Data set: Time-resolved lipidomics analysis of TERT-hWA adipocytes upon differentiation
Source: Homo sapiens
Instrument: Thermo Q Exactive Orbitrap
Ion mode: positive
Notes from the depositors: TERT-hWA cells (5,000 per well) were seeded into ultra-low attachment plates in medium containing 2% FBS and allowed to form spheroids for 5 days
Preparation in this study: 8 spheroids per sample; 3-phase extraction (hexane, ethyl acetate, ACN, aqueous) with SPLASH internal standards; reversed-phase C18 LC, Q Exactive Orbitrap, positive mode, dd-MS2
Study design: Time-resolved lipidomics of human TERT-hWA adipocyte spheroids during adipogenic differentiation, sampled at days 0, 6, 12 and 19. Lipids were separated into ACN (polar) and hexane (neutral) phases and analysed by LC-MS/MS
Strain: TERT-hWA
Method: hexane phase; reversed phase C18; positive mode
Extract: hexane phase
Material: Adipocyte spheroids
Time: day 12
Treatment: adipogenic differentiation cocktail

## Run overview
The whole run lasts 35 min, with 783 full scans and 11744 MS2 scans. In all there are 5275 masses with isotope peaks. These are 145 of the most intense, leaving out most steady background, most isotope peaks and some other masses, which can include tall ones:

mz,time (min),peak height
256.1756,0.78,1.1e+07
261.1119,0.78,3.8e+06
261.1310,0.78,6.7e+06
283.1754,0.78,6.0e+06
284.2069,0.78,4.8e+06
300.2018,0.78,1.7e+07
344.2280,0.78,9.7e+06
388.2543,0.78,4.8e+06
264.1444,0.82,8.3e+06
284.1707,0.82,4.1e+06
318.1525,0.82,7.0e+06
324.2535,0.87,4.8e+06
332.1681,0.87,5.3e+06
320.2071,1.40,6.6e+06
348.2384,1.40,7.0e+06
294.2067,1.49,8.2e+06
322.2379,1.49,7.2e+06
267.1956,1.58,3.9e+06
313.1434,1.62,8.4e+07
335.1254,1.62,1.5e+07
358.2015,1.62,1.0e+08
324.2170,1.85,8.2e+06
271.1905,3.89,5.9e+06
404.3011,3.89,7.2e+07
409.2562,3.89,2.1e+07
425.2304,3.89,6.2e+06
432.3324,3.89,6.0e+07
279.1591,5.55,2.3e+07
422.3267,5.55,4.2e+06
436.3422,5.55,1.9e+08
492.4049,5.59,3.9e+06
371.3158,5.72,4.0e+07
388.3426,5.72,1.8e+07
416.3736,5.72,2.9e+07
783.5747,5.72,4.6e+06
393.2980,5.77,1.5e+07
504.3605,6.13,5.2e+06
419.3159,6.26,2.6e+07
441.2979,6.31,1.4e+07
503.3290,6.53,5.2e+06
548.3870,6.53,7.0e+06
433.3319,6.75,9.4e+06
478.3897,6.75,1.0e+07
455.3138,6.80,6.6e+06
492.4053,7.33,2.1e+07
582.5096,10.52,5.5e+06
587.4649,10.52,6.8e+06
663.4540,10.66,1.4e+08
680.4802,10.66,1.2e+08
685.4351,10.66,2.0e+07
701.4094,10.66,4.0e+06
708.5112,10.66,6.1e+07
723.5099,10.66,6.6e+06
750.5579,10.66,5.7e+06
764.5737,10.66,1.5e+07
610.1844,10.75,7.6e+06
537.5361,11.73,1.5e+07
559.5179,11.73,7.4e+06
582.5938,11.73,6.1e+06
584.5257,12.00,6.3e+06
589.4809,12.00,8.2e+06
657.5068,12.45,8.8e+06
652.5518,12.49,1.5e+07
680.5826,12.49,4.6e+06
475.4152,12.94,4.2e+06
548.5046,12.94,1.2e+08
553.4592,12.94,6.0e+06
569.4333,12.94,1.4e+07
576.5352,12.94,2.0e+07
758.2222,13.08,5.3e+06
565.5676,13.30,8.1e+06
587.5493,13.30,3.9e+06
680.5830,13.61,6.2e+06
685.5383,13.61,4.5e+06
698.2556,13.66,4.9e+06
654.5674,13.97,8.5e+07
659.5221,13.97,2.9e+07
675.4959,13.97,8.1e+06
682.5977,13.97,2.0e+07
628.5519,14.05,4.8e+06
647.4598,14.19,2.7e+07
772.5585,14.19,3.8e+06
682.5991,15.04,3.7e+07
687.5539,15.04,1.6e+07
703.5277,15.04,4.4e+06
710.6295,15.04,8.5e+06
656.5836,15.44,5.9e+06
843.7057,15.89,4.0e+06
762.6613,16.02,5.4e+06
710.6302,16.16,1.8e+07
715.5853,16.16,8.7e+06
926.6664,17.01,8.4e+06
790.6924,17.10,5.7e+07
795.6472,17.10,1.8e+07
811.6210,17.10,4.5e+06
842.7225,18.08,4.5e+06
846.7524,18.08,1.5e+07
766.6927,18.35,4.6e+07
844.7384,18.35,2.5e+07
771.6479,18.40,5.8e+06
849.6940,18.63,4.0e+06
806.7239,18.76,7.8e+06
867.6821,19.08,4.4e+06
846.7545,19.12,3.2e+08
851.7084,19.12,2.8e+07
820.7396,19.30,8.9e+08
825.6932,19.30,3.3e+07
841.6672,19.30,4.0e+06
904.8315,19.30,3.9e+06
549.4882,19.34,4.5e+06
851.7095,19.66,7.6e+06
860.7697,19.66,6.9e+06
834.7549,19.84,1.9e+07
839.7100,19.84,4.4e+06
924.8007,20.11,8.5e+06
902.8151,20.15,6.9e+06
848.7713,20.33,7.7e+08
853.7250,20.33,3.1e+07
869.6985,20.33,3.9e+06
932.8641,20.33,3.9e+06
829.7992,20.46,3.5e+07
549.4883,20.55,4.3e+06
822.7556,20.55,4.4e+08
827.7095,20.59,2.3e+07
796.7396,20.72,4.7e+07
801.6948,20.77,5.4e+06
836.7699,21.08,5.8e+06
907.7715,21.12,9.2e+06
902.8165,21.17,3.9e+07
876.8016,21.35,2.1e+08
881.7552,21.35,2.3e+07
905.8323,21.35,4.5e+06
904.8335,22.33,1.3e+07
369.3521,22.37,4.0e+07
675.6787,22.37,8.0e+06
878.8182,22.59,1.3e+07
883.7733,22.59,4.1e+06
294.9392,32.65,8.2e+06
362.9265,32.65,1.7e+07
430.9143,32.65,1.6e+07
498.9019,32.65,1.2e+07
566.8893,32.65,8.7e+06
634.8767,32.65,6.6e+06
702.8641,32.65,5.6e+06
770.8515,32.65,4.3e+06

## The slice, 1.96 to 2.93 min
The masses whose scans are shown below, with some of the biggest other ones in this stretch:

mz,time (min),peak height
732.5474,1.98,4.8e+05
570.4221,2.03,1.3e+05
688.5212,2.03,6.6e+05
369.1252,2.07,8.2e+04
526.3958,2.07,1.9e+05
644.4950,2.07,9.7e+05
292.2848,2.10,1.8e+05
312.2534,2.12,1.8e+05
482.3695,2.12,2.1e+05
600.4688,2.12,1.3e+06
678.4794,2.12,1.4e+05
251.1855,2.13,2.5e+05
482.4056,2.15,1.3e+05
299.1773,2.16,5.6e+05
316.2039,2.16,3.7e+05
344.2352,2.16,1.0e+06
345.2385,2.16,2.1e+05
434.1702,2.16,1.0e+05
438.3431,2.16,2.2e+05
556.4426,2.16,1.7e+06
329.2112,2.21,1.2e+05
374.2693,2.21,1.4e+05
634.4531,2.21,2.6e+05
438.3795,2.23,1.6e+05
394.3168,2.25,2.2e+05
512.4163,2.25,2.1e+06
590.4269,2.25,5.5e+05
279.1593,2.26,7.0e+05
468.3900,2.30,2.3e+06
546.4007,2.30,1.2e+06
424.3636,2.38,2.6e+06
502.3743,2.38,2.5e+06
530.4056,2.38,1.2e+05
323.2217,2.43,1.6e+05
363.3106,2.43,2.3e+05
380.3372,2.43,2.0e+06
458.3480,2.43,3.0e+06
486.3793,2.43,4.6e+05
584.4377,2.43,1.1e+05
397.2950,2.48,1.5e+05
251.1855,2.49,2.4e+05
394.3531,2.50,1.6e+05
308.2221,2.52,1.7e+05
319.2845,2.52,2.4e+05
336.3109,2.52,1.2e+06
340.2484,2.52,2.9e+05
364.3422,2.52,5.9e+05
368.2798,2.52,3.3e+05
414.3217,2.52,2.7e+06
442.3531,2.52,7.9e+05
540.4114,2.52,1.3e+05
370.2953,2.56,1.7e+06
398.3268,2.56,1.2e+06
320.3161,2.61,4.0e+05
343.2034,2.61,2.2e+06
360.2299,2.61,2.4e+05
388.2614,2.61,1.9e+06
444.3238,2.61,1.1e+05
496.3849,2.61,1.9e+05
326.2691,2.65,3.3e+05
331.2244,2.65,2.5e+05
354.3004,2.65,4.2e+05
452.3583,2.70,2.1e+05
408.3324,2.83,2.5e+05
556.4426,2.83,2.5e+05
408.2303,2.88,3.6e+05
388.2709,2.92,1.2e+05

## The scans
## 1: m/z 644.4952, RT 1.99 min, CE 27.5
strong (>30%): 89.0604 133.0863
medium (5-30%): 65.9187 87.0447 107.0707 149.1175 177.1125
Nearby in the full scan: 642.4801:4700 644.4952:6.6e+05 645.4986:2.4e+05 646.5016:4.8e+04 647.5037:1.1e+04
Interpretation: Ion C32H70NO11+, likely [M+NH4]+ of C32H66O11; structure open. Class: Organooxygen compounds.
Structure candidates for C32H66O11 [M+NH4]+, most likely first: CCCCCCCCCCCCOCCOCCOCCOCCOCCOCCOCCOCCOCCOCCO 0.37 | CC(C)CC(C)CC(CC(C)C)OCCOCCOCCOCCOCCOCCOCCOCCOCCOCCO 0.06 | CCCCCCCCCCC(C)OCCOCCOCCOCCOCCOCCOCCOCCOCCOCCO (in silico) 0.04 | not listed 0.53
Annotated peaks: m/z 177.1125 C8H17O4+ | m/z 149.1175 C7H17O3+ | m/z 133.0863 C6H13O3+ | m/z 107.0707 C4H11O3+ | m/z 89.0604 C4H9O2+ | m/z 87.0447 C4H7O2+

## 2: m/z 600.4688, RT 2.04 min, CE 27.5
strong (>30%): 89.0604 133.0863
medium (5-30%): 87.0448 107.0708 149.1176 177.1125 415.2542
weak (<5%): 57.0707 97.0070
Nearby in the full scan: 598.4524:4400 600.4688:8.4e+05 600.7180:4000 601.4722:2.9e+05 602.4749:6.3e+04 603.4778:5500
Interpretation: [M+NH4]+ of C30H62O10; probably Polidocanol, CCCCCCCCCCCCOCCOCCOCCOCCOCCOCCOCCOCCOCCO or a near isomer. Class: Organooxygen compounds.
Annotated peaks: m/z 415.2542 C18H39O10+ | m/z 177.1125 C8H17O4+ | m/z 149.1176 C7H17O3+ | m/z 133.0863 C6H13O3+ | m/z 107.0708 C4H11O3+ | m/z 89.0604 C4H9O2+ | m/z 87.0448 C4H7O2+ | m/z 57.0707 C4H9+

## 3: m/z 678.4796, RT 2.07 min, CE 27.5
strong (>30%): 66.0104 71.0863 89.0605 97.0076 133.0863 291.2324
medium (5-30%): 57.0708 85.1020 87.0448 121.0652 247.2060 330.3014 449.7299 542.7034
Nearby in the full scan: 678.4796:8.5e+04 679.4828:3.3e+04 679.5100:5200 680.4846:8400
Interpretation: Ion C35H68NO11+, likely [M+NH4]+ of C35H64O11; structure open. Class: Phenol ethers.
Structure candidates for C35H64O11 [M+NH4]+, most likely first: CCCCCCCCCc1ccc(OCCOCCOCCOCCOCCOCCOCCOCCOCCOCCO)cc1 0.29 | CCCCCCC(C)(C)c1ccc(OCCOCCOCCOCCOCCOCCOCCOCCOCCOCCO)cc1 0.14 | CC(C)C(C)CC(C)(C)c1ccc(OCCOCCOCCOCCOCCOCCOCCOCCOCCOCCO)cc1 0.06 | CC(C)CCCCCCc1ccc(OCCOCCOCCOCCOCCOCCOCCOCCOCCOCCO)cc1 0.03 | not listed 0.48
Annotated peaks: m/z 330.3014 C19H40NO3+ | m/z 291.2324 C19H31O2+ | m/z 247.2060 C17H27O+ | m/z 133.0863 C6H13O3+ | m/z 121.0652 C8H9O+ | m/z 89.0605 C4H9O2+ | m/z 87.0448 C4H7O2+ | m/z 85.1020 C6H13+ | m/z 71.0863 C5H11+ | m/z 66.0104 C4H2O+• | m/z 57.0708 C4H9+

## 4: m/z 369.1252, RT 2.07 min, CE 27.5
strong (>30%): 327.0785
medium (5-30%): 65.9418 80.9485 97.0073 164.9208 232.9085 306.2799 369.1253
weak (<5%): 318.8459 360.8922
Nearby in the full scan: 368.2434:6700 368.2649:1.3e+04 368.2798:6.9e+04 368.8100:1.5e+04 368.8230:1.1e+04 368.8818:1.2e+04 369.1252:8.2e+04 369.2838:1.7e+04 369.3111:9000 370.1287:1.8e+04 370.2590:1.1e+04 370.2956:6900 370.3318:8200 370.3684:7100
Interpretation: Tentative composition C21H22O4P+. The call may need more than this one scan.
Structure candidates for C21H21O4P [M+H]+, most likely first: 2-Isopropylphenyl diphenyl phosphate, CC(C)c1ccccc1OP(=O)(Oc1ccccc1)Oc1ccccc1 0.10 | not listed 0.90
Annotated peaks: m/z 369.1253 C21H22O4P+ precursor | m/z 327.0785 C18H16O4P+

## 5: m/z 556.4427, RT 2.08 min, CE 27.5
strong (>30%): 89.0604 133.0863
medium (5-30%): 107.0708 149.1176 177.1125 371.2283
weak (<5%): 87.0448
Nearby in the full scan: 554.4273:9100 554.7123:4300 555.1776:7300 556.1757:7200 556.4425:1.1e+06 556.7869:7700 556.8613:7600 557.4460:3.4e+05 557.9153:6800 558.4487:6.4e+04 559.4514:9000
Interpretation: [M+NH4]+ of C28H58O9; probably Octaethylene glycol monododecyl ether, CCCCCCCCCCCCOCCOCCOCCOCCOCCOCCOCCOCCO or a near isomer.
Annotated peaks: m/z 371.2283 C16H35O9+ | m/z 177.1125 C8H17O4+ | m/z 149.1176 C7H17O3+ | m/z 133.0863 C6H13O3+ | m/z 107.0708 C4H11O3+ | m/z 89.0604 C4H9O2+ | m/z 87.0448 C4H7O2+

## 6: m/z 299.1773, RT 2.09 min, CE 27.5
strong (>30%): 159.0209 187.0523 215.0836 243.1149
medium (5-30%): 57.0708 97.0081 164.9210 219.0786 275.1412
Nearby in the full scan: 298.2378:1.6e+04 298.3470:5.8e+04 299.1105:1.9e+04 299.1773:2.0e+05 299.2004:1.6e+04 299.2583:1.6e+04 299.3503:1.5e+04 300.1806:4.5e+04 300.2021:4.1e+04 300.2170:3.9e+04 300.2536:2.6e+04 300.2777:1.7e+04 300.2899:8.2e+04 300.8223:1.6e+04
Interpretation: Ion C16H28O3P+, likely [M+H]+ of C16H27O3P; structure open. Class: Benzene and substituted derivatives.
Structure candidates for C16H27O3P [M+H]+, most likely first: (2,4-ditert-butylphenyl) ethyl hydrogen phosphite, CCOP(O)Oc1ccc(C(C)(C)C)cc1C(C)(C)C 0.18 | not listed 0.82
Annotated peaks: m/z 243.1149 C12H20O3P+ | m/z 215.0836 C10H16O3P+ | m/z 187.0523 C8H12O3P+ | m/z 159.0209 C6H8O3P+ | m/z 57.0708 C4H9+

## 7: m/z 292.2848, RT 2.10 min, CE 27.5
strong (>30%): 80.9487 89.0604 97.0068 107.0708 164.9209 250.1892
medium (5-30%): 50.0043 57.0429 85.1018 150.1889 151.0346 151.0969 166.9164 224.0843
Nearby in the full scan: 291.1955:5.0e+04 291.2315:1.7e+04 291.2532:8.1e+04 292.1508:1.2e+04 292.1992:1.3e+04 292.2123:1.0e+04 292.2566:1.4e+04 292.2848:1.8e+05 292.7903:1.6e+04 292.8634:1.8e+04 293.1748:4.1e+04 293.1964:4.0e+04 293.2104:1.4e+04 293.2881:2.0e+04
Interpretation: Ion formula C16H38NO3+; adduct and structure open. A better scan would help confirm this. Some main peaks are unassigned, so the spectrum may be mixed.

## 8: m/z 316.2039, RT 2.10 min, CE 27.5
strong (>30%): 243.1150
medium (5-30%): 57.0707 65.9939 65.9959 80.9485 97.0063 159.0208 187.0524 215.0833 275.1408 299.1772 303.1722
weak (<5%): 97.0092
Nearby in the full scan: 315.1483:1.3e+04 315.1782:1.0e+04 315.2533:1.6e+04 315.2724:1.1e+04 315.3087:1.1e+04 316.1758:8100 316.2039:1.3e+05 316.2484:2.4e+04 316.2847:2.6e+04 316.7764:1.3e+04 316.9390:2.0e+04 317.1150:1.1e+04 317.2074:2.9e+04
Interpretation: Comes out with scan 6, and together they fit one molecule, C16H27O3P, as [M+H]+ there and [M+NH4]+ here. The ion is then C16H31NO3P+.
Annotated peaks: m/z 299.1772 C16H28O3P+ | m/z 243.1150 C12H20O3P+ | m/z 215.0833 C10H16O3P+ | m/z 187.0524 C8H12O3P+ | m/z 159.0208 C6H8O3P+ | m/z 97.0063 CH6O3P+ | m/z 57.0707 C4H9+

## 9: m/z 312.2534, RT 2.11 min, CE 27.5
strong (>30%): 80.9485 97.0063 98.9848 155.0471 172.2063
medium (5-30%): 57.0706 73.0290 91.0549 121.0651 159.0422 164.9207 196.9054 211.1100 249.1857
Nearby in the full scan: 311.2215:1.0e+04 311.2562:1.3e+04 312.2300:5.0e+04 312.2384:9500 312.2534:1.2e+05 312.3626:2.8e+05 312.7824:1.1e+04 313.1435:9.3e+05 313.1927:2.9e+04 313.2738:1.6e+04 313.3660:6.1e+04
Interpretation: Tentative composition C18H34NO3+. The call may need more than this one scan. The spectrum may be mixed.

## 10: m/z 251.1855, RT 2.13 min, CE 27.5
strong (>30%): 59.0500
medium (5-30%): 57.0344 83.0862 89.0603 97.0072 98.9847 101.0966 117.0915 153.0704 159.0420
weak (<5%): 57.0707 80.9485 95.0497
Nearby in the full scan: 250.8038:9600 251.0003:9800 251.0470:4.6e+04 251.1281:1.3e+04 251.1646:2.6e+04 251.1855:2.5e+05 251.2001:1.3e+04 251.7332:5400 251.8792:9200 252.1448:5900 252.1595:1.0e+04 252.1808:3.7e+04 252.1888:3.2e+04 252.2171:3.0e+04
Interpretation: Ion C12H27O5+, likely [M+H]+ of C12H26O5; structure open. Class: Organooxygen compounds.
Structure candidates for C12H26O5 [M+H]+, most likely first: Tetrapropylene glycol, CC(O)COC(C)COC(C)COC(C)CO 0.31 | 1-[2-[2-(2-hydroxypropoxy)propoxy]propoxy]propan-2-ol, CC(O)COCC(C)OCC(C)OCC(C)O 0.06 | 3-[3-[3-(3-hydroxypropoxy)propoxy]propoxy]propan-1-ol, OCCCOCCCOCCCOCCCO 0.05 | CC(O)COC(C)COCC(C)OCC(C)O 0.03 | not listed 0.55
Annotated peaks: m/z 117.0915 C6H13O2+ | m/z 101.0966 C6H13O+ | m/z 95.0497 C6H7O+ | m/z 89.0603 C4H9O2+ | m/z 83.0862 C6H11+ | m/z 59.0500 C3H7O+ | m/z 57.0707 C4H9+ | m/z 57.0344 C3H5O+

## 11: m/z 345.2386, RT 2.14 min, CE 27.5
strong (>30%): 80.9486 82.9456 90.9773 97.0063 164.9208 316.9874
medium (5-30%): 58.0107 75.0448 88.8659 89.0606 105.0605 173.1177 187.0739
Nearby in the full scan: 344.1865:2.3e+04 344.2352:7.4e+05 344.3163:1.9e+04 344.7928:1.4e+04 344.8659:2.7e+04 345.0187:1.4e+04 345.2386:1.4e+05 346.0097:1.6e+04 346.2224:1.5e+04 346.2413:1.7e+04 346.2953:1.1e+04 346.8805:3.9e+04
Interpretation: Small ions: 89.0606 C4H9O2+, 75.0448 C3H7O2+. Commonly read as 89.0606 (polyethylene glycol unit), though other structures fit.

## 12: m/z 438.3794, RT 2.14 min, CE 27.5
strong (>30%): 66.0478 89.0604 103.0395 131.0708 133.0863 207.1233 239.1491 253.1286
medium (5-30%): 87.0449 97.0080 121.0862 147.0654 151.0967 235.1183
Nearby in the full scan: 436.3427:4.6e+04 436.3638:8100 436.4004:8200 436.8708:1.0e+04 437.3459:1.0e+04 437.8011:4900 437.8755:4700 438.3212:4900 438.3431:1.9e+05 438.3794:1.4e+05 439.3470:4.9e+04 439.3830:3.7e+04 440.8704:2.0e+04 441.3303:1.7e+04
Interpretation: Tentative composition C23H52NO6+. A better scan would help confirm this. The spectrum may be mixed.
Structure candidates for C23H48O6 [M+NH4]+, most likely first: 2-[2-[2-[2-(2-tridecoxyethoxy)ethoxy]ethoxy]ethoxy]ethanol, CCCCCCCCCCCCCOCCOCCOCCOCCOCCO 0.25 | CCCCCCCCC(CCCC)OCCOCCOCCOCCOCCO 0.03 | CCCCCCCC(CCCCC)OCCOCCOCCOCCOCCO 0.03 | not listed 0.69
Annotated peaks: m/z 239.1491 C10H23O6+ | m/z 207.1233 C9H19O5+ | m/z 151.0967 C6H15O4+ | m/z 147.0654 C6H11O4+ | m/z 131.0708 C6H11O3+ | m/z 121.0862 C5H13O3+ | m/z 103.0395 C4H7O3+ | m/z 87.0449 C4H7O2+

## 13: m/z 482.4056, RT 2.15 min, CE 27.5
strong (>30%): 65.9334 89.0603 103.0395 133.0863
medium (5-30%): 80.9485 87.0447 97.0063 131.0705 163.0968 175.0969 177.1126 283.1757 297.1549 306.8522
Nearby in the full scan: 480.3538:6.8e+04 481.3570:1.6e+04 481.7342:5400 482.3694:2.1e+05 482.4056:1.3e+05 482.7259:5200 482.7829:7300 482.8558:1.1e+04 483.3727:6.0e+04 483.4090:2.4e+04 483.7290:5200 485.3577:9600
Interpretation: Tentative composition C25H56NO7+. The spectrum may be mixed.
Structure candidates for C25H52O7 [M+NH4]+, most likely first: CCCCCCCCCCCCCOCCOCCOCCOCCOCCOCCO 0.26 | CCCCCCCCCCCC(C)OCCOCCOCCOCCOCCOCCO (in silico) 0.03 | not listed 0.71
Annotated peaks: m/z 283.1757 C12H27O7+ | m/z 175.0969 C8H15O4+ | m/z 163.0968 C7H15O4+ | m/z 131.0705 C6H11O3+ | m/z 103.0395 C4H7O3+ | m/z 87.0447 C4H7O2+

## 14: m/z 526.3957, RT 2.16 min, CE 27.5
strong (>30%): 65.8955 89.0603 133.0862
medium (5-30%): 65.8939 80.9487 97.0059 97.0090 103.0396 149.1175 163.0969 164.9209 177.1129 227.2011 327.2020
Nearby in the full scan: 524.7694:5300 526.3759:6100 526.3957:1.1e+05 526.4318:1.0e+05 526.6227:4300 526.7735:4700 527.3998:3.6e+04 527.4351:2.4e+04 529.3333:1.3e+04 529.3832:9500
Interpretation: Ion C26H56NO9+, likely [M+NH4]+ of C26H52O9; structure open. Class: Carboxylic acids and derivatives. A better scan would help confirm this. The spectrum may be mixed.
Structure candidates for C26H52O9 [M+NH4]+, most likely first: CCCCCCCCCCCCOCCOCCOCCOCCOCCOCCOCC(=O)O 0.15 | CCCCCCCCOCCOCCOCCOCCOCCOCCOCC(=O)OC(C)(C)C 0.05 | CCCCCCCCCCCCOC(=O)COCCOCCOCCOCCOCCOCCO (in silico) 0.04 | not listed 0.76
Annotated peaks: m/z 327.2020 C14H31O8+ | m/z 227.2011 C14H27O2+ | m/z 177.1129 C8H17O4+ | m/z 163.0969 C7H15O4+ | m/z 149.1175 C7H17O3+ | m/z 133.0862 C6H13O3+ | m/z 103.0396 C4H7O3+ | m/z 89.0603 C4H9O2+

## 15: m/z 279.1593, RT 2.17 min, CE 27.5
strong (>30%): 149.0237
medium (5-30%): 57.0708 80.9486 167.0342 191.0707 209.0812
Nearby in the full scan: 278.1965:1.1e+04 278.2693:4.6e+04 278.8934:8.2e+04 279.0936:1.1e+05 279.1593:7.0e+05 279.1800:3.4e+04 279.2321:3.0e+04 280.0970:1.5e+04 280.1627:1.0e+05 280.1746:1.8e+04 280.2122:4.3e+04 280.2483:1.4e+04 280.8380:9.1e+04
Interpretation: Ion C16H23O4+, likely [M+H]+ of C16H22O4; structure open. Class: Benzene and substituted derivatives.
Structure candidates for C16H22O4 [M+H]+, most likely first: 2-O-pentan-2-yl 1-O-propyl benzene-1,2-dicarboxylate, CCCOC(=O)c1ccccc1C(=O)OC(C)CCC 0.06 | Dibutyl phthalate, CCCCOC(=O)c1ccccc1C(=O)OCCCC 0.04 | Diisobutyl phthalate, CC(C)COC(=O)c1ccccc1C(=O)OCC(C)C 0.03 | not listed 0.87
Annotated peaks: m/z 209.0812 C11H13O4+ | m/z 191.0707 C11H11O3+ | m/z 167.0342 C8H7O4+ | m/z 149.0237 C8H5O3+ | m/z 57.0708 C4H9+

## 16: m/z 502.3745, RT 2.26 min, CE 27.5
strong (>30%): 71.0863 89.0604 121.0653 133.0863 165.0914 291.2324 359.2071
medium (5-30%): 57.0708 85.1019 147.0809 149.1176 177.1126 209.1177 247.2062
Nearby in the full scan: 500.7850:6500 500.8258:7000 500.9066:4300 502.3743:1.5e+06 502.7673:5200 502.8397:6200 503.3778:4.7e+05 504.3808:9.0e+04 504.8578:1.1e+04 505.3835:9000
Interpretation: Ion formula C27H52NO7+; adduct and structure open. Class: Benzene and substituted derivatives.
Annotated peaks: m/z 359.2071 C18H31O7+ | m/z 247.2062 C17H27O+ | m/z 209.1177 C12H17O3+ | m/z 165.0914 C10H13O2+ | m/z 149.1176 C7H17O3+ | m/z 147.0809 C10H11O+ | m/z 121.0653 C8H9O+ | m/z 85.1019 C6H13+ | m/z 71.0863 C5H11+ | m/z 57.0708 C4H9+

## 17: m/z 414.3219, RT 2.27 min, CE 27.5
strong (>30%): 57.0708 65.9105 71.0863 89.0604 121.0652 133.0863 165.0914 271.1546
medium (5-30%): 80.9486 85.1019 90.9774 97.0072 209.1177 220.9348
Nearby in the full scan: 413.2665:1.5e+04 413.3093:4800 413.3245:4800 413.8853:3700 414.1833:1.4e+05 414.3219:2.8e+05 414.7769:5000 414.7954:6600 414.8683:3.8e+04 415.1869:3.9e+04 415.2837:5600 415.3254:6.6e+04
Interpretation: Ion formula C23H44NO5+; adduct and structure open.
Annotated peaks: m/z 271.1546 C14H23O5+ | m/z 209.1177 C12H17O3+ | m/z 165.0914 C10H13O2+ | m/z 121.0652 C8H9O+ | m/z 85.1019 C6H13+ | m/z 71.0863 C5H11+ | m/z 57.0708 C4H9+

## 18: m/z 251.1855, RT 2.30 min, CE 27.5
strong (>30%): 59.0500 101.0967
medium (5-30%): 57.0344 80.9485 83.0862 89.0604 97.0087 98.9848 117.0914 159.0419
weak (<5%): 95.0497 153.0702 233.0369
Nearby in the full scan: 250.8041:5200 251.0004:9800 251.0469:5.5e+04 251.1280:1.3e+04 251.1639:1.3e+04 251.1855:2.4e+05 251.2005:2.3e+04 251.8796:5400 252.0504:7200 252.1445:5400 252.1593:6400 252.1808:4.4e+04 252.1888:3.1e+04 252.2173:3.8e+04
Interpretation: Ion C12H27O5+, likely [M+H]+ of C12H26O5; structure open.
Structure candidates for C12H26O5 [M+H]+, most likely first: Tetrapropylene glycol, CC(O)COC(C)COC(C)COC(C)CO 0.31 | 1-[2-[2-(2-hydroxypropoxy)propoxy]propoxy]propan-2-ol, CC(O)COCC(C)OCC(C)OCC(C)O 0.06 | 3-[3-[3-(3-hydroxypropoxy)propoxy]propoxy]propan-1-ol, OCCCOCCCOCCCOCCCO 0.05 | CC(O)COC(C)COCC(C)OCC(C)O 0.03 | not listed 0.55
Annotated peaks: m/z 117.0914 C6H13O2+ | m/z 101.0967 C6H13O+ | m/z 95.0497 C6H7O+ | m/z 89.0604 C4H9O2+ | m/z 83.0862 C6H11+ | m/z 59.0500 C3H7O+ | m/z 57.0344 C3H5O+

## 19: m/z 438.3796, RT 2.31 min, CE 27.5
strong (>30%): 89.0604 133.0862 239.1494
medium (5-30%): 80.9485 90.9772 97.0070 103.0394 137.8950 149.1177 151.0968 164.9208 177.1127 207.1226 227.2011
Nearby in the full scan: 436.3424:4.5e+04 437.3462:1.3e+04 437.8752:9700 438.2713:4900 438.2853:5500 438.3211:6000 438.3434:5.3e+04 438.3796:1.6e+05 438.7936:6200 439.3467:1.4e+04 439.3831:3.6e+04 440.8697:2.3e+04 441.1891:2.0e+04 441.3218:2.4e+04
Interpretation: Ion C23H52NO6+, likely [M+NH4]+ of C23H48O6; structure open. Class: Organooxygen compounds.
Structure candidates for C23H48O6 [M+NH4]+, most likely first: 2-[2-[2-[2-(2-tridecoxyethoxy)ethoxy]ethoxy]ethoxy]ethanol, CCCCCCCCCCCCCOCCOCCOCCOCCOCCO 0.31 | CCCCCCCCCCCC(C)OCCOCCOCCOCCOCCO (in silico) 0.05 | not listed 0.64
Annotated peaks: m/z 239.1494 C10H23O6+ | m/z 227.2011 C14H27O2+ | m/z 151.0968 C6H15O4+ | m/z 149.1177 C7H17O3+ | m/z 103.0394 C4H7O3+

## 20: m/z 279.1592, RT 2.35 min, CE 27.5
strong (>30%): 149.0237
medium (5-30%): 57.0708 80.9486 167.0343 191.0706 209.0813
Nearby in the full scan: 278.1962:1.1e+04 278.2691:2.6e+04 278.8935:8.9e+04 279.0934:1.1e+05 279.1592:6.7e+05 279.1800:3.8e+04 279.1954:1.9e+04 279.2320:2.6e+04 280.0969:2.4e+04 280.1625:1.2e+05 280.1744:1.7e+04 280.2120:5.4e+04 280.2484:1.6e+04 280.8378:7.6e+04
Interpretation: Ion C16H23O4+, likely [M+H]+ of C16H22O4; structure open. Class: Benzene and substituted derivatives.
Structure candidates for C16H22O4 [M+H]+, most likely first: 2-O-pentan-2-yl 1-O-propyl benzene-1,2-dicarboxylate, CCCOC(=O)c1ccccc1C(=O)OC(C)CCC 0.06 | Dibutyl phthalate, CCCCOC(=O)c1ccccc1C(=O)OCCCC 0.04 | Diisobutyl phthalate, CC(C)COC(=O)c1ccccc1C(=O)OCC(C)C 0.03 | not listed 0.87
Annotated peaks: m/z 209.0813 C11H13O4+ | m/z 191.0706 C11H11O3+ | m/z 167.0343 C8H7O4+ | m/z 149.0237 C8H5O3+ | m/z 57.0708 C4H9+

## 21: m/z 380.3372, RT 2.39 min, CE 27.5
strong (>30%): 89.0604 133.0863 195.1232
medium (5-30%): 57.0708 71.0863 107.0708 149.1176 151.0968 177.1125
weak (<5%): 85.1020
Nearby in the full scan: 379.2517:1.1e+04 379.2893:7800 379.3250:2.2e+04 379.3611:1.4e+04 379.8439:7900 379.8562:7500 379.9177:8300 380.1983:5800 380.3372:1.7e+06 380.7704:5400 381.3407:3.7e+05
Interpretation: Tentatively 3,6,9,12-Tetraoxatetracosan-1-ol, CCCCCCCCCCCCOCCOCCOCCOCCO or a related isomer (C20H42O5, [M+NH4]+).
Annotated peaks: m/z 195.1232 C8H19O5+ | m/z 151.0968 C6H15O4+ | m/z 149.1176 C7H17O3+ | m/z 107.0708 C4H11O3+ | m/z 85.1020 C6H13+ | m/z 71.0863 C5H11+ | m/z 57.0708 C4H9+

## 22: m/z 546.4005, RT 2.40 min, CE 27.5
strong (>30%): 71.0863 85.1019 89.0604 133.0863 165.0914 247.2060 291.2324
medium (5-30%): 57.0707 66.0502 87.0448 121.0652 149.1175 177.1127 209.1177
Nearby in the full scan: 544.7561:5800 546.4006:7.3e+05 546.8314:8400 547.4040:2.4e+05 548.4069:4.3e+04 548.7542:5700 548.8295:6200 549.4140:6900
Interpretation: Level 3: related to the [M+NH4]+ ion of Nonoxynol-9, CCCCCCCCCc1ccc(OCCOCCOCCOCCOCCOCCOCCOCCOCCO)cc1, with -C4H8O2 (-88.0524 Da). Likely C29H52O8, observed as [M+NH4]+. The formula is firmer than the structure.
Annotated peaks: m/z 291.2324 C19H31O2+ | m/z 247.2060 C17H27O+ | m/z 209.1177 C12H17O3+ | m/z 165.0914 C10H13O2+ | m/z 121.0652 C8H9O+ | m/z 87.0448 C4H7O2+ | m/z 85.1019 C6H13+ | m/z 71.0863 C5H11+ | m/z 57.0707 C4H9+

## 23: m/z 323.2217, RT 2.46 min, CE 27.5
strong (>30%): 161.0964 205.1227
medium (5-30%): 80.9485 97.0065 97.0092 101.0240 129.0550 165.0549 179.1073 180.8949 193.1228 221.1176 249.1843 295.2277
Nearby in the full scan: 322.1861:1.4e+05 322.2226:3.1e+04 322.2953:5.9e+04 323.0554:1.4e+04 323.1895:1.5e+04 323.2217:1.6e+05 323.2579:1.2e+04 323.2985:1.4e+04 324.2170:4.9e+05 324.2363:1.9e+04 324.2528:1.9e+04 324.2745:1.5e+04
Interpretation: Tentative composition C19H31O4+.
Structure candidates for C19H30O4 [M+H]+, most likely first: CCCCOCCOCCOC(=O)c1ccc(C(C)(C)C)cc1 (in silico) 0.12 | not listed 0.88
Annotated peaks: m/z 295.2277 C18H31O3+ | m/z 221.1176 C13H17O3+ | m/z 205.1227 C13H17O2+ | m/z 193.1228 C12H17O2+ | m/z 179.1073 C11H15O2+ | m/z 165.0549 C9H9O3+ | m/z 161.0964 C11H13O+ | m/z 129.0550 C6H9O3+ | m/z 101.0240 C4H5O3+

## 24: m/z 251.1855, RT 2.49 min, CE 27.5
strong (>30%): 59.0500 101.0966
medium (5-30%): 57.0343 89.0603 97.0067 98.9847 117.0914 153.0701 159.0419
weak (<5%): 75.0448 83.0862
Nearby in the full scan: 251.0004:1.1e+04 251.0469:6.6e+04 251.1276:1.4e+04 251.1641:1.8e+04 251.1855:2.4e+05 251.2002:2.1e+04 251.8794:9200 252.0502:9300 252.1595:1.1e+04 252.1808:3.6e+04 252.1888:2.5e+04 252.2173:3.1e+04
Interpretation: Ion C12H27O5+, likely [M+H]+ of C12H26O5; structure open. Class: Organooxygen compounds.
Structure candidates for C12H26O5 [M+H]+, most likely first: Tetrapropylene glycol, CC(O)COC(C)COC(C)COC(C)CO 0.31 | 1-[2-[2-(2-hydroxypropoxy)propoxy]propoxy]propan-2-ol, CC(O)COCC(C)OCC(C)OCC(C)O 0.06 | 3-[3-[3-(3-hydroxypropoxy)propoxy]propoxy]propan-1-ol, OCCCOCCCOCCCOCCCO 0.05 | CC(O)COC(C)COCC(C)OCC(C)O 0.03 | not listed 0.55
Annotated peaks: m/z 117.0914 C6H13O2+ | m/z 101.0966 C6H13O+ | m/z 89.0603 C4H9O2+ | m/z 83.0862 C6H11+ | m/z 75.0448 C3H7O2+ | m/z 59.0500 C3H7O+ | m/z 57.0343 C3H5O+

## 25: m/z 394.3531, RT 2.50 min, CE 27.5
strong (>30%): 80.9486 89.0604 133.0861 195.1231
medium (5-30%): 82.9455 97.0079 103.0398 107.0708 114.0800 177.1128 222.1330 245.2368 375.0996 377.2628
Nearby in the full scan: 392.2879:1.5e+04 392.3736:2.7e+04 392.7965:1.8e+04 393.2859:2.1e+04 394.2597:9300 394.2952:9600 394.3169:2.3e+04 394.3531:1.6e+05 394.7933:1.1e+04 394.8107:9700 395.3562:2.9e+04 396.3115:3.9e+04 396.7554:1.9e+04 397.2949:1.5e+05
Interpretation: Ion C21H48NO5+, likely [M+NH4]+ of C21H44O5; structure open. Class: Organooxygen compounds.
Structure candidates for C21H44O5 [M+NH4]+, most likely first: 2-[2-[2-(2-tridecoxyethoxy)ethoxy]ethoxy]ethanol, CCCCCCCCCCCCCOCCOCCOCCOCCO 0.23 | CCCCCCCCCCCC(C)OCCOCCOCCOCCO (in silico) 0.04 | not listed 0.73
Annotated peaks: m/z 195.1231 C8H19O5+ | m/z 107.0708 C4H11O3+ | m/z 103.0398 C4H7O3+

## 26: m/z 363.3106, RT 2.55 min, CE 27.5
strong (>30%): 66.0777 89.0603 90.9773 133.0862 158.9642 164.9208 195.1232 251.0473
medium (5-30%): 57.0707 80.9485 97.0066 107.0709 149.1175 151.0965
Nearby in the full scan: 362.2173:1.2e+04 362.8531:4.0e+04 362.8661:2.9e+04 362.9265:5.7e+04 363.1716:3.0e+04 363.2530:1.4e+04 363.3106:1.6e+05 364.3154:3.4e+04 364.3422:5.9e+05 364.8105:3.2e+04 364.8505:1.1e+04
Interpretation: Appears at about the same time as scan 21, and together they fit one molecule, C20H42O5, as [M+NH4]+ there and [M+H]+ here. That would make the ion C20H43O5+.
Annotated peaks: m/z 195.1232 C8H19O5+ | m/z 151.0965 C6H15O4+ | m/z 149.1175 C7H17O3+ | m/z 107.0709 C4H11O3+ | m/z 57.0707 C4H9+

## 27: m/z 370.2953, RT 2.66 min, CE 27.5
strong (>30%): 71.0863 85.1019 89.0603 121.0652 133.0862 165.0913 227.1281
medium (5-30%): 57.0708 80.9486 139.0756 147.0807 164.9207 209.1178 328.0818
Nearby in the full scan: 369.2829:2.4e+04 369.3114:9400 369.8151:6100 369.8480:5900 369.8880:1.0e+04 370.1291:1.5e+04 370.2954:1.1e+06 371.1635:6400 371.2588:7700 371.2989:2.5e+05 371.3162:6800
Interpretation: Ion C21H40NO4+, likely [M+NH4]+ of C21H36O4; structure open.
Annotated peaks: m/z 227.1281 C12H19O4+ | m/z 165.0913 C10H13O2+ | m/z 147.0807 C10H11O+ | m/z 139.0756 C8H11O2+ | m/z 121.0652 C8H9O+ | m/z 85.1019 C6H13+ | m/z 71.0863 C5H11+ | m/z 57.0708 C4H9+

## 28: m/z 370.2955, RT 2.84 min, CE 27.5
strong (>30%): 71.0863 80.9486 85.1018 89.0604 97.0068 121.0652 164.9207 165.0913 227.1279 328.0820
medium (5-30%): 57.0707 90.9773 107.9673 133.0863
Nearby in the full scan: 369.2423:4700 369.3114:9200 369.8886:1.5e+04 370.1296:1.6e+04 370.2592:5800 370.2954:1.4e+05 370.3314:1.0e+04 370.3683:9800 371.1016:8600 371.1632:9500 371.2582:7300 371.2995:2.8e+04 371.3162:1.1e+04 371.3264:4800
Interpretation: Ion C21H40NO4+, likely [M+NH4]+ of C21H36O4; structure open. Some main peaks are unassigned, so the spectrum may be mixed.

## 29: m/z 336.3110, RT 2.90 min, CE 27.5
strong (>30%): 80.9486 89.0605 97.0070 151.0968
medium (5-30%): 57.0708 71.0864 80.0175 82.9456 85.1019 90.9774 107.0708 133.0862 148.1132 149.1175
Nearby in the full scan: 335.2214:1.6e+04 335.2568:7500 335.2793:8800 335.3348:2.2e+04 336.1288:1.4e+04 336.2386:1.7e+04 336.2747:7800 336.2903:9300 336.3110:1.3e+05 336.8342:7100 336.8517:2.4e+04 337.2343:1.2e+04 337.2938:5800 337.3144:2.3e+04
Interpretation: Ion formula C18H42NO4+; adduct and structure open. Class: Organooxygen compounds.
Annotated peaks: m/z 151.0968 C6H15O4+ | m/z 149.1175 C7H17O3+ | m/z 107.0708 C4H11O3+ | m/z 85.1019 C6H13+ | m/z 71.0864 C5H11+ | m/z 57.0708 C4H9+

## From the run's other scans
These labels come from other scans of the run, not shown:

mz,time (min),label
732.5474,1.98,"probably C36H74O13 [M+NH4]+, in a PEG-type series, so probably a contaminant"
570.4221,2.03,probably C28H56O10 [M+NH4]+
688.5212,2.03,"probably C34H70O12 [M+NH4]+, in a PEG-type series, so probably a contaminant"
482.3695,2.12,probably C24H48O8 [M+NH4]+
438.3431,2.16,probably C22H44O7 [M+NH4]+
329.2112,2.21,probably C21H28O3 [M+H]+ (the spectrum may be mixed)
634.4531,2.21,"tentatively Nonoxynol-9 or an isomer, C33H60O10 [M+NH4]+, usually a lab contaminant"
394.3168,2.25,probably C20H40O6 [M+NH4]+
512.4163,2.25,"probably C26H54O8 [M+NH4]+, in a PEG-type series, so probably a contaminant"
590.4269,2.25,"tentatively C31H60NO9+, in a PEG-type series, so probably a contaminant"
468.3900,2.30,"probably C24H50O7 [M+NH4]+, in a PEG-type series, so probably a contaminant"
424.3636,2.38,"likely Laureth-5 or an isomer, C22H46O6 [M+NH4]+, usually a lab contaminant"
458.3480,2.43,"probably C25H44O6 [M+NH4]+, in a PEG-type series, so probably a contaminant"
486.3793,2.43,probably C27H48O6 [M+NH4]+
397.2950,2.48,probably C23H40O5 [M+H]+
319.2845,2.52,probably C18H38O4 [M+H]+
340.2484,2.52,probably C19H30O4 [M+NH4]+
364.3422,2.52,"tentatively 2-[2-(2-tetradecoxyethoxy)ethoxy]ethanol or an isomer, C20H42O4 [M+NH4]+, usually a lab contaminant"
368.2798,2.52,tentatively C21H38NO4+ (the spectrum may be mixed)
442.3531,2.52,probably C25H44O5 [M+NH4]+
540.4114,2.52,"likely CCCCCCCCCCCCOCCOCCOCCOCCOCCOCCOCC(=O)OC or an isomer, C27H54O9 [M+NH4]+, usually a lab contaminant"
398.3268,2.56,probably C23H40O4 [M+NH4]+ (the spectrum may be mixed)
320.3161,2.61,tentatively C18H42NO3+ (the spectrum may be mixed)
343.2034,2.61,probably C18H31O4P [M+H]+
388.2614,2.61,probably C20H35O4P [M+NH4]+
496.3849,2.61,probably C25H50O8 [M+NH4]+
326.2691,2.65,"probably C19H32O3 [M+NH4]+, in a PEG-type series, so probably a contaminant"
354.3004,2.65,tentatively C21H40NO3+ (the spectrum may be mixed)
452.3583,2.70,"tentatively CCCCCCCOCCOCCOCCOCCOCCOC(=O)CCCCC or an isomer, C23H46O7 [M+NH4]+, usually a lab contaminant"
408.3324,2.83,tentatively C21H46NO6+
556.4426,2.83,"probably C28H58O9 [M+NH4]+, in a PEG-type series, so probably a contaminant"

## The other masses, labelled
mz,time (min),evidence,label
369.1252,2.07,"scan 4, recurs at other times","tentatively C21H22O4P+ (perhaps background, or a peak's tail)"
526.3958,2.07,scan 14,probably C26H52O9 [M+NH4]+ (the spectrum may be mixed)
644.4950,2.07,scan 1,"probably C32H66O11 [M+NH4]+, in a PEG-type series, so probably a contaminant"
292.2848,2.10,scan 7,probably C16H38NO3+ (the spectrum may be mixed)
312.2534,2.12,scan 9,tentatively C18H34NO3+ (the spectrum may be mixed)
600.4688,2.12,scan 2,"likely Polidocanol or an isomer, C30H62O10 [M+NH4]+, usually a lab contaminant"
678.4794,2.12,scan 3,probably C35H64O11 [M+NH4]+
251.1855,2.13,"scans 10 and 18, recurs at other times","probably C12H26O5 [M+H]+ (perhaps background, or a peak's tail)"
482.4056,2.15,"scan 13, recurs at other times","tentatively C25H56NO7+ (the spectrum may be mixed) (perhaps background, or a peak's tail)"
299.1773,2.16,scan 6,probably C16H27O3P [M+H]+
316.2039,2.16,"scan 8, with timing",probably [M+NH4]+ of the molecule that gives 299.1773 (C16H27O3P)
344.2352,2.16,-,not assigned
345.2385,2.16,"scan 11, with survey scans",probably an isotope peak of 344.2352
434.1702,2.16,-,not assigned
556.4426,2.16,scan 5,"likely Octaethylene glycol monododecyl ether or an isomer, C28H58O9 [M+NH4]+, usually a lab contaminant"
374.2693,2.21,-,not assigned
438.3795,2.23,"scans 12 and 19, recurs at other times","probably C23H48O6 [M+NH4]+ (perhaps background, or a peak's tail)"
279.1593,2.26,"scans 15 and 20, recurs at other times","probably C16H22O4 [M+H]+ (perhaps background, or a peak's tail)"
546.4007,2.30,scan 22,"probably C29H52O8 [M+NH4]+, in a PEG-type series, so probably a contaminant"
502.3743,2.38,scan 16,"C27H52NO7+, in a PEG-type series, so probably a contaminant"
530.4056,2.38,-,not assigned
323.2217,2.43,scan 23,tentatively C19H31O4+
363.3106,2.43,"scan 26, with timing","probably [M+H]+ of the molecule that gives 380.3372 (tentatively 3,6,9,12-Tetraoxatetracosan-1-ol or an isomer), usually a lab contaminant"
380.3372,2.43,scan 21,"tentatively 3,6,9,12-Tetraoxatetracosan-1-ol or an isomer, C20H42O5 [M+NH4]+, usually a lab contaminant"
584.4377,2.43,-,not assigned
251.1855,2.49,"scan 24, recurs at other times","probably C12H26O5 [M+H]+ (perhaps background, or a peak's tail)"
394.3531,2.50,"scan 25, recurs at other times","probably C21H44O5 [M+NH4]+ (perhaps background, or a peak's tail)"
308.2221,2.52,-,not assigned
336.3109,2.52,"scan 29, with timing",probably [M+NH4]+ of the molecule that gives 319.2845 (C18H38O4)
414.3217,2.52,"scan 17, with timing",probably [M+NH4]+ of the molecule that gives 397.2950 (C23H40O5)
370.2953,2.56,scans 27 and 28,"probably C21H36O4 [M+NH4]+, in a PEG-type series, so probably a contaminant"
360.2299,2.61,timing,probably [M+NH4]+ of the molecule that gives 343.2034 (C18H31O4P)
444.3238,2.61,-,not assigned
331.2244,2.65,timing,"probably [M+Na]+ of the molecule that gives 326.2691 (C19H32O3), in a PEG-type series, so probably a contaminant"
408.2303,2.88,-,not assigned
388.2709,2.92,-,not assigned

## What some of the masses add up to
- At 2.16 min, 2 masses probably come from one molecule, C16H27O3P: 299.1773 [M+H]+ and 316.2039 [M+NH4]+.
- At 2.43 min, 2 masses probably come from one molecule, tentatively 3,6,9,12-Tetraoxatetracosan-1-ol or an isomer (C20H42O5), usually a lab contaminant: 380.3372 [M+NH4]+ and 363.3106 [M+H]+.
- At 2.48 min, 2 masses probably come from one molecule, C23H40O5: 397.2950 [M+H]+ and 414.3217 [M+NH4]+.
- At 2.52 min, 2 masses probably come from one molecule, C18H38O4: 319.2845 [M+H]+ and 336.3109 [M+NH4]+.
- At 2.61 min, 2 masses probably come from one molecule, C18H31O4P: 343.2034 [M+H]+ and 360.2299 [M+NH4]+.
- At 2.65 min, 2 masses probably come from one molecule, C19H32O3, in a PEG-type series, so probably a contaminant: 326.2691 [M+NH4]+ and 331.2244 [M+Na]+.